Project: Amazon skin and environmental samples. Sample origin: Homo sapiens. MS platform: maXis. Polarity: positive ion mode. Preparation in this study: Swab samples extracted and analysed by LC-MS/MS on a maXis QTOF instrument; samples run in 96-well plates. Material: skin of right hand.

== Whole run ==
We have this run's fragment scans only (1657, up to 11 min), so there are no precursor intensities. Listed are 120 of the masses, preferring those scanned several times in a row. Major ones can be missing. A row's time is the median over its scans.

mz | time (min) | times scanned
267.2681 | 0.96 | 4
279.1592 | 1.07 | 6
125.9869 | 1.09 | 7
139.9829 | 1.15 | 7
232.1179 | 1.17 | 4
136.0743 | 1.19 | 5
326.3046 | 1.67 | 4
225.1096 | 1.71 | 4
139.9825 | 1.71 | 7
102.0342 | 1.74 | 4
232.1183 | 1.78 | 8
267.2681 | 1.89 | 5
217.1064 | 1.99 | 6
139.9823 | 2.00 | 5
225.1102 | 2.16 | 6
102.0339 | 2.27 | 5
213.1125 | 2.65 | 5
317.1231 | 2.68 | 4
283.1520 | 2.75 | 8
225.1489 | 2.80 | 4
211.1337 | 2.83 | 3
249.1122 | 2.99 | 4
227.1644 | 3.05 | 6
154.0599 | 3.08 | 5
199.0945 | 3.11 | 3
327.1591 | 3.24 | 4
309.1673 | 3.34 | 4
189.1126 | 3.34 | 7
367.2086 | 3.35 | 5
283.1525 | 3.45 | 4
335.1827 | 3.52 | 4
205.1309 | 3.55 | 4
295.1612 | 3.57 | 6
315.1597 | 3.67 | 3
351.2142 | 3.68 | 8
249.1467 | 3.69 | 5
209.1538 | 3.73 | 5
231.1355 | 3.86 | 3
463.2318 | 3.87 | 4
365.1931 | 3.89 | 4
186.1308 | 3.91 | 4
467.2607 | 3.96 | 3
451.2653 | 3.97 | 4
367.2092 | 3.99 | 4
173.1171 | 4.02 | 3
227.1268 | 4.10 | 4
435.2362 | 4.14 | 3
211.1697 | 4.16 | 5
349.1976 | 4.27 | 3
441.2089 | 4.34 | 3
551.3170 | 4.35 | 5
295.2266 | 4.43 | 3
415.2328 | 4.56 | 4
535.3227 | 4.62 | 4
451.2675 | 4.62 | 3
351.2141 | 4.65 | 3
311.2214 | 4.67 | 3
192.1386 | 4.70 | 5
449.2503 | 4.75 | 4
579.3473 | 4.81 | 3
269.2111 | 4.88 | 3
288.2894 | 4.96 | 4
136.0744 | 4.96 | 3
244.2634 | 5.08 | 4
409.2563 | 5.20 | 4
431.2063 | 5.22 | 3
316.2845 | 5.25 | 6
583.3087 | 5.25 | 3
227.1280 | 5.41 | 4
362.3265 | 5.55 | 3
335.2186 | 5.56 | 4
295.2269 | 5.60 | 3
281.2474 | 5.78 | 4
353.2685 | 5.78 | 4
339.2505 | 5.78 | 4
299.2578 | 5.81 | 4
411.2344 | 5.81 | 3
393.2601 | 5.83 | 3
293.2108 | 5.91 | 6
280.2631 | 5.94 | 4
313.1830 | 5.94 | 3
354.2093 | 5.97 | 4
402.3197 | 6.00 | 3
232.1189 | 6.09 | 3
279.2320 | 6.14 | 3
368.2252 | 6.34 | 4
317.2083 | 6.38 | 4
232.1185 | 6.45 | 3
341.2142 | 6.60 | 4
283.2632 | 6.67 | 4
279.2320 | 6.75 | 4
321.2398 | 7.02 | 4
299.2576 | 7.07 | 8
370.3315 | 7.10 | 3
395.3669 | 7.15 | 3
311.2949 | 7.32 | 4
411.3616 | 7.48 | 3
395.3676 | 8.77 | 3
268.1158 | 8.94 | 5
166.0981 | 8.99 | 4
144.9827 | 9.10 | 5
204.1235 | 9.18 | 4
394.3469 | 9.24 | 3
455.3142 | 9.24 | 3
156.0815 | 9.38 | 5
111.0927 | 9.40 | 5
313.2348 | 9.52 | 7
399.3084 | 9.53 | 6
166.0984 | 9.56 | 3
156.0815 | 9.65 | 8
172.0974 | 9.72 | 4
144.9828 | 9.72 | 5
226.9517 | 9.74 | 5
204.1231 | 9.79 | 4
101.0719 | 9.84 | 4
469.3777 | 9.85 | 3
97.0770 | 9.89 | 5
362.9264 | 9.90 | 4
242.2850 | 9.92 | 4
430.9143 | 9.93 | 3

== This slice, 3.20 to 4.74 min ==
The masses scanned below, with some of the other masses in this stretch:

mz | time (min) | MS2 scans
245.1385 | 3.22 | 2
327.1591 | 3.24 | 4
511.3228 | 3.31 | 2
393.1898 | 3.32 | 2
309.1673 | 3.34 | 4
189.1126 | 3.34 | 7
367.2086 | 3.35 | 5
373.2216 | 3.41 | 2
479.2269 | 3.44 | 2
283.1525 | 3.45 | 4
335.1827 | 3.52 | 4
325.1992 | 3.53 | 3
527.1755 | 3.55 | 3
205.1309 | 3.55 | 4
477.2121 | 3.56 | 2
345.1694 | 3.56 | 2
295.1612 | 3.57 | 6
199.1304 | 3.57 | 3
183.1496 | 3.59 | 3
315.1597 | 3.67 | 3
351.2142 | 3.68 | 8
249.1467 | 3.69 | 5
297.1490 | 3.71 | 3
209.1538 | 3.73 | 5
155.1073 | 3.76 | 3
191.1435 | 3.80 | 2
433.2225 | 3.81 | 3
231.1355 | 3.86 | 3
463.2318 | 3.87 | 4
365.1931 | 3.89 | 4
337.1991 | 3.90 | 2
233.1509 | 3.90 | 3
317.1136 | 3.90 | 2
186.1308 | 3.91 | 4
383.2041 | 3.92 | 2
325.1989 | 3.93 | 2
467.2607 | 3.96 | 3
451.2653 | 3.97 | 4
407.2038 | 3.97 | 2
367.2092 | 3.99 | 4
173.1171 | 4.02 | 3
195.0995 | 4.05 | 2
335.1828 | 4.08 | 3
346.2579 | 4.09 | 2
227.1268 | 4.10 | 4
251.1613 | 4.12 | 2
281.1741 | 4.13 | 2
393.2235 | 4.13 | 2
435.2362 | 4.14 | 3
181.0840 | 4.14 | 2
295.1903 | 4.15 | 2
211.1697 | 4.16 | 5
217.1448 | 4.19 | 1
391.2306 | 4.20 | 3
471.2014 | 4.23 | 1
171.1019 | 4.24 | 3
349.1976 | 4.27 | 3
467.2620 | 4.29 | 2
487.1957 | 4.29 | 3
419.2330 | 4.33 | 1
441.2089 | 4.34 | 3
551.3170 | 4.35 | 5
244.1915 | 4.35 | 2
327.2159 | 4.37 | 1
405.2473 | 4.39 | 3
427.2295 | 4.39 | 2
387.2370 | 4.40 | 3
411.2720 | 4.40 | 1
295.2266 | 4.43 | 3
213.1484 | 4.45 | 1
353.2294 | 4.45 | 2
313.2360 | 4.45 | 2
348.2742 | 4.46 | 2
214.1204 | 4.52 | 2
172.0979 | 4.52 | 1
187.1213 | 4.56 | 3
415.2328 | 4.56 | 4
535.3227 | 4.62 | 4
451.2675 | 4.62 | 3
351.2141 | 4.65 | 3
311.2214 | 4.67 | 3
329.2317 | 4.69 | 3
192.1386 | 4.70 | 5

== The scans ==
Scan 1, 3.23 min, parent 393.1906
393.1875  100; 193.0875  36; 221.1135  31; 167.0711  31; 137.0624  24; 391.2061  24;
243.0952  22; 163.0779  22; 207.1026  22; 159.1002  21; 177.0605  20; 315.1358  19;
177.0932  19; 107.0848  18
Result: Ion formula probably C19H30NaO7+. Another ion of the same compound would help confirm this.

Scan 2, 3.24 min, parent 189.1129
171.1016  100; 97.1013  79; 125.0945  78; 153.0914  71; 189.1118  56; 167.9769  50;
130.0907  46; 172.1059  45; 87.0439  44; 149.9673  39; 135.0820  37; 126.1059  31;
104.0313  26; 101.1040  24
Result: Ion formula C9H17O4+; adduct and structure open. Some main peaks are unassigned, so the spectrum may be mixed.

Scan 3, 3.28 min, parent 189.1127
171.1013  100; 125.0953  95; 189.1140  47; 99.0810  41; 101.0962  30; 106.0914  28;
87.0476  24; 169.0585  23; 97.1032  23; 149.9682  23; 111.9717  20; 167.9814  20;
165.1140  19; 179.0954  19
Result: Ion formula C9H17O4+; adduct and structure open. Some main peaks are unassigned, so the spectrum may be mixed.

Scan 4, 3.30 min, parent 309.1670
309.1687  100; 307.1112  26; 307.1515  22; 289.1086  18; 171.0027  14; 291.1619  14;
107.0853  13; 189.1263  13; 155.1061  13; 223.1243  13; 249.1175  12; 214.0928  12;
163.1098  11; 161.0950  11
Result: Ion formula probably C15H26NaO5+. A better scan would help confirm this.

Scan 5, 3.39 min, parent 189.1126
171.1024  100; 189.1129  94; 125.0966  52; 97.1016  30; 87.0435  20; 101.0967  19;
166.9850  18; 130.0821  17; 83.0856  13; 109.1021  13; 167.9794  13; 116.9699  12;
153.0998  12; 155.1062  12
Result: Ion formula C9H17O4+; adduct and structure open. (p = 1.00).
Fragment ions: 83.0856 = C6H11+ | 87.0435 = C4H7O2+ | 97.1016 = C7H13+ | 101.0967 = C6H13O+ | 109.1021 = C8H13+ | 125.0966 = C8H13O+ | 171.1024 = C9H15O3+ | 189.1129 = C9H17O4+ (precursor)

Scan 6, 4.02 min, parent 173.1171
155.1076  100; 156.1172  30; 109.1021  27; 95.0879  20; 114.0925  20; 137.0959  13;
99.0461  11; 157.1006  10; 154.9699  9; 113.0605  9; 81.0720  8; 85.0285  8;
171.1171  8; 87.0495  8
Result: Ion C9H17O3+, likely [M+H]+ of C9H16O3; structure open. (p = 0.95).
Possible structures for C9H16O3 [M+H]+ (probability): 5-[(2S)-1-hydroxypropan-2-yl]-3,4-dimethyloxolan-2-one, CC(CO)C1OC(=O)C(C)C1C, p=0.07 | 4-hydroxy-4-(2-methylpropyl)oxan-2-one, CC(C)CC1(O)CCOC(=O)C1, p=0.03 | other, p=0.90
Fragment ions: 85.0285 = C4H5O2+ | 109.1021 = C8H13+ | 113.0605 = C6H9O2+ | 137.0959 = C9H13O+ | 155.1076 = C9H15O2+

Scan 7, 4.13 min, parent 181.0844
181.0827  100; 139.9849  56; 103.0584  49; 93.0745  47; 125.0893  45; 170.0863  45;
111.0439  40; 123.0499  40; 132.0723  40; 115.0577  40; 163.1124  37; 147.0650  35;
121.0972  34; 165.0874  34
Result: Ion formula probably C8H14NaO3+. This spectrum alone may not be enough to confirm it. Some main peaks are unassigned, so the spectrum may be mixed.

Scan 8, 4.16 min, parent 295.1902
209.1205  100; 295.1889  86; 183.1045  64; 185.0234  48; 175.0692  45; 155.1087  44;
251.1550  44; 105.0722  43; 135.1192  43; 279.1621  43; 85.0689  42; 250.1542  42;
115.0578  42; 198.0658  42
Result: Ion formula C17H27O4+; adduct and structure open. A better scan would help confirm this. Some main peaks are unassigned, so the spectrum may be mixed.

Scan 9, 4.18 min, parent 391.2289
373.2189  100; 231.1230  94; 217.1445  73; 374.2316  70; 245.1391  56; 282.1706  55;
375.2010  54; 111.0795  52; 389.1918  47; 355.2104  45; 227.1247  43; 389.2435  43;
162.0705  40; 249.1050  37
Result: Ion formula probably C20H33F2O5+. A better scan would help confirm this.

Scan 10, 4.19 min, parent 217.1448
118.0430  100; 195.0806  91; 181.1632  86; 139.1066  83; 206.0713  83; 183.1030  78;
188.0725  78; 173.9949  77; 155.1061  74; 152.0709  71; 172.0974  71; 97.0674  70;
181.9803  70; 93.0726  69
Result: Ion formula C11H21O4+; adduct and structure open. A better scan would help confirm this. Some main peaks are unassigned, so the spectrum may be mixed.

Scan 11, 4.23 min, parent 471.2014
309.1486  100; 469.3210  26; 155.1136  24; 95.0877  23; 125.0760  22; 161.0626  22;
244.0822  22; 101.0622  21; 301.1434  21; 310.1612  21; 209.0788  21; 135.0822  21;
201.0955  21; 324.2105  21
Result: Ion formula probably C26H31O8+. A better scan would help confirm this.

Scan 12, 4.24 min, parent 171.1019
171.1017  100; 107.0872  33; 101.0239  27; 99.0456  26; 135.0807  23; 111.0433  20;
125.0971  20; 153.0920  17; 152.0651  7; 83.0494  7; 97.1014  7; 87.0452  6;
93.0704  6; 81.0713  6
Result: Ion C9H15O3+, likely [M+H]+ of C9H14O3; structure open.

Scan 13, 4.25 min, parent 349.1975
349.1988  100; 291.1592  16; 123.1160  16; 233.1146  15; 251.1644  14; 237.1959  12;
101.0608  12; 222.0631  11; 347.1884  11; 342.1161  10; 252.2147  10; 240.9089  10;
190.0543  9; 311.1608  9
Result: Ion formula probably C18H30NaO5+. A better scan would help confirm this.

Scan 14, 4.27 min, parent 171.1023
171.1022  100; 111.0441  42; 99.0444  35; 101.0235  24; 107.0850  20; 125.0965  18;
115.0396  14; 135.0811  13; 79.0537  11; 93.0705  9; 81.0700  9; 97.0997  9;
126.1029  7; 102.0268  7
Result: Ion formula C9H15O3+; adduct and structure open. (p = 1.00).
Fragment ions: 79.0537 = C6H7+ | 81.0700 = C6H9+ | 93.0705 = C7H9+ | 99.0444 = C5H7O2+ | 101.0235 = C4H5O3+ | 107.0850 = C8H11+ | 111.0441 = C6H7O2+ | 115.0396 = C5H7O3+ | 125.0965 = C8H13O+ | 135.0811 = C9H11O+ | 171.1022 = C9H15O3+ (precursor)

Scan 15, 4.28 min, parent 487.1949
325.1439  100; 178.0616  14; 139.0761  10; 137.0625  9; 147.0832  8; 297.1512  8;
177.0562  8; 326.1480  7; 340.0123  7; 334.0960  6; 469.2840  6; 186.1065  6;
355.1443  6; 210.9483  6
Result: Ion formula probably C24H32NaO9+. (p = 0.57).
Fragment ions: 139.0761 = C8H11O2+ | 178.0616 = C10H10O3+• | 325.1439 = C20H21O4+

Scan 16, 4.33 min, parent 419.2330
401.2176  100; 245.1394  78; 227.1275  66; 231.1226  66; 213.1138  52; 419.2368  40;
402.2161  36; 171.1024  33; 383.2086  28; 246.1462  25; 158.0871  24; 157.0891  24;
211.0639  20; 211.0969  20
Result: Low-mass fragments fit 171.1024 C9H15O3+.

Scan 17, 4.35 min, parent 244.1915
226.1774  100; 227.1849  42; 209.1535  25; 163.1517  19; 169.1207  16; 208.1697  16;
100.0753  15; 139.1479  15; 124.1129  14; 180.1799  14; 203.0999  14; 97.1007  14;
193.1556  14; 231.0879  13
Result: Ion formula C13H26NO3+; adduct and structure open. Some main peaks are unassigned, so the spectrum may be mixed.

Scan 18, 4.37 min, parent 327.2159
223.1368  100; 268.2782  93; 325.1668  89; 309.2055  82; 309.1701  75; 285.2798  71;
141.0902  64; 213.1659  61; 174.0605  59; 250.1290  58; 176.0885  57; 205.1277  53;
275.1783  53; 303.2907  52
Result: Ion formula probably C18H31O5+. A better scan would help confirm this. Some main peaks are unassigned, so the spectrum may be mixed.

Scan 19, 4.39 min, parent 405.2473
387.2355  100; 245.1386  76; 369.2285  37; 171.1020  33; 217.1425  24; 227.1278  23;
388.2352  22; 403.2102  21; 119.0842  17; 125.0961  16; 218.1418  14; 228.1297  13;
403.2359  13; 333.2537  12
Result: Ion formula probably C20H37O8+.
Fragment ions: 125.0961 = C8H13O+ | 171.1020 = C9H15O3+ | 217.1425 = C11H21O4+ | 227.1278 = C12H19O4+ | 245.1386 = C12H21O5+ | 369.2285 = C20H33O6+ | 387.2355 = C20H35O7+

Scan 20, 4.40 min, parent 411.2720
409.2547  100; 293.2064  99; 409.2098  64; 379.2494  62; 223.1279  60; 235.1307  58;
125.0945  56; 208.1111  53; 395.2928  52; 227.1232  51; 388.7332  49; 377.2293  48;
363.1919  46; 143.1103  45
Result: Ion formula probably C23H39O6+. A better scan would help confirm this. Some main peaks are unassigned, so the spectrum may be mixed.

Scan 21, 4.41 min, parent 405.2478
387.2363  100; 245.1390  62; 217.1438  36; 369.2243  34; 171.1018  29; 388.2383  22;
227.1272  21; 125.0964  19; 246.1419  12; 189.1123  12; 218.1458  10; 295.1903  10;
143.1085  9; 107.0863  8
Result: Ion formula probably C20H37O8+.
Fragment ions: 107.0863 = C8H11+ | 125.0964 = C8H13O+ | 171.1018 = C9H15O3+ | 189.1123 = C9H17O4+ | 217.1438 = C11H21O4+ | 227.1272 = C12H19O4+ | 245.1390 = C12H21O5+ | 295.1903 = C17H27O4+ | 387.2363 = C20H35O7+

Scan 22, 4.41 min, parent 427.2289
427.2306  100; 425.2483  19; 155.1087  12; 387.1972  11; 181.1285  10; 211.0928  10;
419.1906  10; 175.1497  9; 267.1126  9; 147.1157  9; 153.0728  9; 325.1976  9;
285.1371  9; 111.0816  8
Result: Ion formula C20H36NaO8+; adduct and structure open. Another ion of the same compound would help confirm this.

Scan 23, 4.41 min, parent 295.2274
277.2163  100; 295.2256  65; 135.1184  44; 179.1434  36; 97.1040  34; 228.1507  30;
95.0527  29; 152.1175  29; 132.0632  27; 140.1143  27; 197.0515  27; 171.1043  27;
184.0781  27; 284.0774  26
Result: Ion formula C18H31O3+; adduct and structure open. Some main peaks are unassigned, so the spectrum may be mixed.

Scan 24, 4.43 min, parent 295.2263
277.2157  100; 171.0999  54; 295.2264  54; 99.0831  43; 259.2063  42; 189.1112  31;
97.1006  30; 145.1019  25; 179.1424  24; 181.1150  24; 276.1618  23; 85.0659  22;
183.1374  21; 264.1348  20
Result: Ion formula C18H31O3+; adduct and structure open. Some main peaks are unassigned, so the spectrum may be mixed.

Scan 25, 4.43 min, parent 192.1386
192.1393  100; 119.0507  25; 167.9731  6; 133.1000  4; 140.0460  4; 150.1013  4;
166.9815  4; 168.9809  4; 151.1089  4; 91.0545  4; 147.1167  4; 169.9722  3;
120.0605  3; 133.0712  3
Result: Ion formula C12H18NO+; adduct and structure open.

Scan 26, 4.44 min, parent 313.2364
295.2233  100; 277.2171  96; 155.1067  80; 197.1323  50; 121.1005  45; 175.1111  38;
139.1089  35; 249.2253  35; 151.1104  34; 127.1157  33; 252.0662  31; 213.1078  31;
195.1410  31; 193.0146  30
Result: Ion formula C18H33O4+; adduct and structure open. A better scan would help confirm this. Some main peaks are unassigned, so the spectrum may be mixed.

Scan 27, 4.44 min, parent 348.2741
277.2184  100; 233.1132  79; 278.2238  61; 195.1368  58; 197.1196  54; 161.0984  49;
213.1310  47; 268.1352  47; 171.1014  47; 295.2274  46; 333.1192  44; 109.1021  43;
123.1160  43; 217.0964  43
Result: Ion formula probably C18H38NO5+. A better scan would help confirm this. Some main peaks are unassigned, so the spectrum may be mixed.

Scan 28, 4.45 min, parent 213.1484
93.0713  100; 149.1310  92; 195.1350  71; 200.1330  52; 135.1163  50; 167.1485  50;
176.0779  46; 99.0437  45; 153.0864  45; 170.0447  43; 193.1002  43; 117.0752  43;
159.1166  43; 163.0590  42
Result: Ion formula C12H21O3+; adduct and structure open. Some main peaks are unassigned, so the spectrum may be mixed.

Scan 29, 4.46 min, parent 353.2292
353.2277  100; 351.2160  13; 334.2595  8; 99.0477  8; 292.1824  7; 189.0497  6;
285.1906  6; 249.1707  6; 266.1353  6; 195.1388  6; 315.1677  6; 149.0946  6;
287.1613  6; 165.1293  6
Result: Ion formula probably C18H34NaO5+. Another ion of the same compound would help confirm this.

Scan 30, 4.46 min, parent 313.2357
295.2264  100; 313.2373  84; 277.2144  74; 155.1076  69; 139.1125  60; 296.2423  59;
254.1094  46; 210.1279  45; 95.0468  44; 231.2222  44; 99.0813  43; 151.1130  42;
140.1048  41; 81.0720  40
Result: Ion formula probably C18H33O4+. A better scan would help confirm this. Some main peaks are unassigned, so the spectrum may be mixed.

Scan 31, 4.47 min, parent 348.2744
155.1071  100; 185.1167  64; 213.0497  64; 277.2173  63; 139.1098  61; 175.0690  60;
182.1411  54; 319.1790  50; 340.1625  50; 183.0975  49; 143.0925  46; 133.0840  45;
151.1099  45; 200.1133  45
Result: Ion formula probably C18H38NO5+. Some main peaks are unassigned, so the spectrum may be mixed.

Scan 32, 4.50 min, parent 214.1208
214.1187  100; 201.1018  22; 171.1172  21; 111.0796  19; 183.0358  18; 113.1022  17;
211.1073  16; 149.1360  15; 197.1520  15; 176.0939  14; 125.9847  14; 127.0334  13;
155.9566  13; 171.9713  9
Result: Ion formula C12H17NNaO+; adduct and structure open. Another ion of the same compound would help confirm this. Some main peaks are unassigned, so the spectrum may be mixed.

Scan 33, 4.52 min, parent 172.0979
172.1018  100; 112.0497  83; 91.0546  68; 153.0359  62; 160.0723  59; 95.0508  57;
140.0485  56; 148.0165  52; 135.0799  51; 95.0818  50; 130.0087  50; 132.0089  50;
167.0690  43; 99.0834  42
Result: Unassigned.

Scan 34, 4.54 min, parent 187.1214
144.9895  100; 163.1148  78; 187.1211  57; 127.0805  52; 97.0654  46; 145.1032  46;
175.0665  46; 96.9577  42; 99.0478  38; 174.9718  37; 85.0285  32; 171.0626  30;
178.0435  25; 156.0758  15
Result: Unassigned.

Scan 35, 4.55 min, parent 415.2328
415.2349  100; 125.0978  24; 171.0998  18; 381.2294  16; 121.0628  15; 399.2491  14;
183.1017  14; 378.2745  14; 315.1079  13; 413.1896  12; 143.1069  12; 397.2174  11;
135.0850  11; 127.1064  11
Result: Ion formula probably C21H35O8+.

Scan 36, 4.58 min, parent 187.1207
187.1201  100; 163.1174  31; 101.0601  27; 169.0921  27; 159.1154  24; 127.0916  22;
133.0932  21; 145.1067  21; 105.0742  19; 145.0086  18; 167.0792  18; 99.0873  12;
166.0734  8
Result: Ion formula probably C10H16N2Na+. Another ion of the same compound would help confirm this. Some main peaks are unassigned, so the spectrum may be mixed.

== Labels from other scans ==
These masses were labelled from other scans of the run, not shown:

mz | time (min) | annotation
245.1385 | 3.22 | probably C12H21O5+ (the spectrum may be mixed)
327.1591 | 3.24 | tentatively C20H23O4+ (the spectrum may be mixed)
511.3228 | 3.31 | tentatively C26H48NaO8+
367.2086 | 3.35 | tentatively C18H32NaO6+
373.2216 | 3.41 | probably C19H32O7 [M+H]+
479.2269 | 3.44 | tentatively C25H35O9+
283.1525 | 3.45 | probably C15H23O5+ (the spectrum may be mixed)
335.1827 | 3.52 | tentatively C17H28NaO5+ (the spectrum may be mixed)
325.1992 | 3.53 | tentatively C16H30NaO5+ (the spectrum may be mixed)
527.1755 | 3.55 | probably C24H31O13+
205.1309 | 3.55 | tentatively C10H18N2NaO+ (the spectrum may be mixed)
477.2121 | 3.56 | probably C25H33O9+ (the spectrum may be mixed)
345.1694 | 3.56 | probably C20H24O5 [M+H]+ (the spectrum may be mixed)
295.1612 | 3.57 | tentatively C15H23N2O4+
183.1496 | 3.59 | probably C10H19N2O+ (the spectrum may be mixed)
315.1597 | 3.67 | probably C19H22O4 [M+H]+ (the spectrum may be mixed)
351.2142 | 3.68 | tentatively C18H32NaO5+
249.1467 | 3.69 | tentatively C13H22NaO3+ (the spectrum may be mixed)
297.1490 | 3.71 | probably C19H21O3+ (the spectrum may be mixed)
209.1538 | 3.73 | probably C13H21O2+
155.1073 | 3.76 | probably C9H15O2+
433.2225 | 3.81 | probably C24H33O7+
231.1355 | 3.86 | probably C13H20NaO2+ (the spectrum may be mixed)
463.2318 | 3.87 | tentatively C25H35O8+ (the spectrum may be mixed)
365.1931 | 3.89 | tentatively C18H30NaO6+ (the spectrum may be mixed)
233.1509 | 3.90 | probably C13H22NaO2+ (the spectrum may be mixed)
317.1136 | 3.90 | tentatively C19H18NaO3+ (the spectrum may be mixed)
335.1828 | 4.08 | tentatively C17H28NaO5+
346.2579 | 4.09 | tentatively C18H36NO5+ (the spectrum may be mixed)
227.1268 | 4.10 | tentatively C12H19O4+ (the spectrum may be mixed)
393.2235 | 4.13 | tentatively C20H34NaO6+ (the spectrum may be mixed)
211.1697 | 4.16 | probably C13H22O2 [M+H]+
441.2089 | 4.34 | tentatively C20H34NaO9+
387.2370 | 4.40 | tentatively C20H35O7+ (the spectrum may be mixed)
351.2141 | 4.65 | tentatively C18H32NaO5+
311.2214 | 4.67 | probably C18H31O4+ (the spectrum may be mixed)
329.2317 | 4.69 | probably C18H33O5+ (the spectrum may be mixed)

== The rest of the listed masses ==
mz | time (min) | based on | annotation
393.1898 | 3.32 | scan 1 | tentatively C19H30NaO7+
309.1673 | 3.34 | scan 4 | tentatively C15H26NaO5+
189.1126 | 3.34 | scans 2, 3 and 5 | probably C9H17O4+ (the spectrum may be mixed)
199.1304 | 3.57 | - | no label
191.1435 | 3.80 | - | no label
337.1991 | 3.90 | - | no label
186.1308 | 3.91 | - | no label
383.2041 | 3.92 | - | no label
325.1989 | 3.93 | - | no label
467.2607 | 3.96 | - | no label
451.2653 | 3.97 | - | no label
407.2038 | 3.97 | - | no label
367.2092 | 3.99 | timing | probably [2M+Na]+ of the molecule that gives 173.1171 (C9H16O3)
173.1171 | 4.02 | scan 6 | probably C9H16O3 [M+H]+
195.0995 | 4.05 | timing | probably [M+Na]+ of the molecule that gives 173.1171 (C9H16O3)
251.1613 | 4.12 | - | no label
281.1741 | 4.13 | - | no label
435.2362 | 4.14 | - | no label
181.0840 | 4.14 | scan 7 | tentatively C8H14NaO3+ (the spectrum may be mixed)
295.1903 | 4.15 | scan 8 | probably C17H27O4+ (the spectrum may be mixed)
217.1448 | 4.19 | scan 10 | probably C11H21O4+ (the spectrum may be mixed)
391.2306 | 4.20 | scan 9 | tentatively C20H33F2O5+
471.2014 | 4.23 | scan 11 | tentatively C26H31O8+
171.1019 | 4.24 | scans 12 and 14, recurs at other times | probably C9H14O3 [M+H]+ (perhaps background, or a peak's tail)
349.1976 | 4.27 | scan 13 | tentatively C18H30NaO5+
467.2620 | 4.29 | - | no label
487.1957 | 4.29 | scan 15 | tentatively C24H32NaO9+
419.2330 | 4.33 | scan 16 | no label
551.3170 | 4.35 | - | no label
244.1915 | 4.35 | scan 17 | probably C13H26NO3+ (the spectrum may be mixed)
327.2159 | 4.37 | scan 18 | tentatively C18H31O5+ (the spectrum may be mixed)
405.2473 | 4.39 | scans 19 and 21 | tentatively C20H37O8+
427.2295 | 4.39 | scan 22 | probably C20H36NaO8+
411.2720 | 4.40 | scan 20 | tentatively C23H39O6+ (the spectrum may be mixed)
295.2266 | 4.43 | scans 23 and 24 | probably C18H31O3+ (the spectrum may be mixed)
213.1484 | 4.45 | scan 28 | probably C12H21O3+ (the spectrum may be mixed)
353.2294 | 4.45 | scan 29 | tentatively C18H34NaO5+
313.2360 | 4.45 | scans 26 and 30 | probably C18H33O4+ (the spectrum may be mixed)
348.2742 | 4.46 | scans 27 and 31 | tentatively C18H38NO5+ (the spectrum may be mixed)
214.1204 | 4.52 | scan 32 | probably C12H17NNaO+ (the spectrum may be mixed)
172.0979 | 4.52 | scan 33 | no label
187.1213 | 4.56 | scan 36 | tentatively C10H16N2Na+ (the spectrum may be mixed)
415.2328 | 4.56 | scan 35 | tentatively C21H35O8+
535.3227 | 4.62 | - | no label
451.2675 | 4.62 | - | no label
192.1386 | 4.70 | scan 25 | probably C12H18NO+

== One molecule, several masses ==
- At 4.02 min, 3 masses probably come from one molecule, C9H16O3: 173.1171 [M+H]+, 195.0995 [M+Na]+ and 367.2092 [2M+Na]+.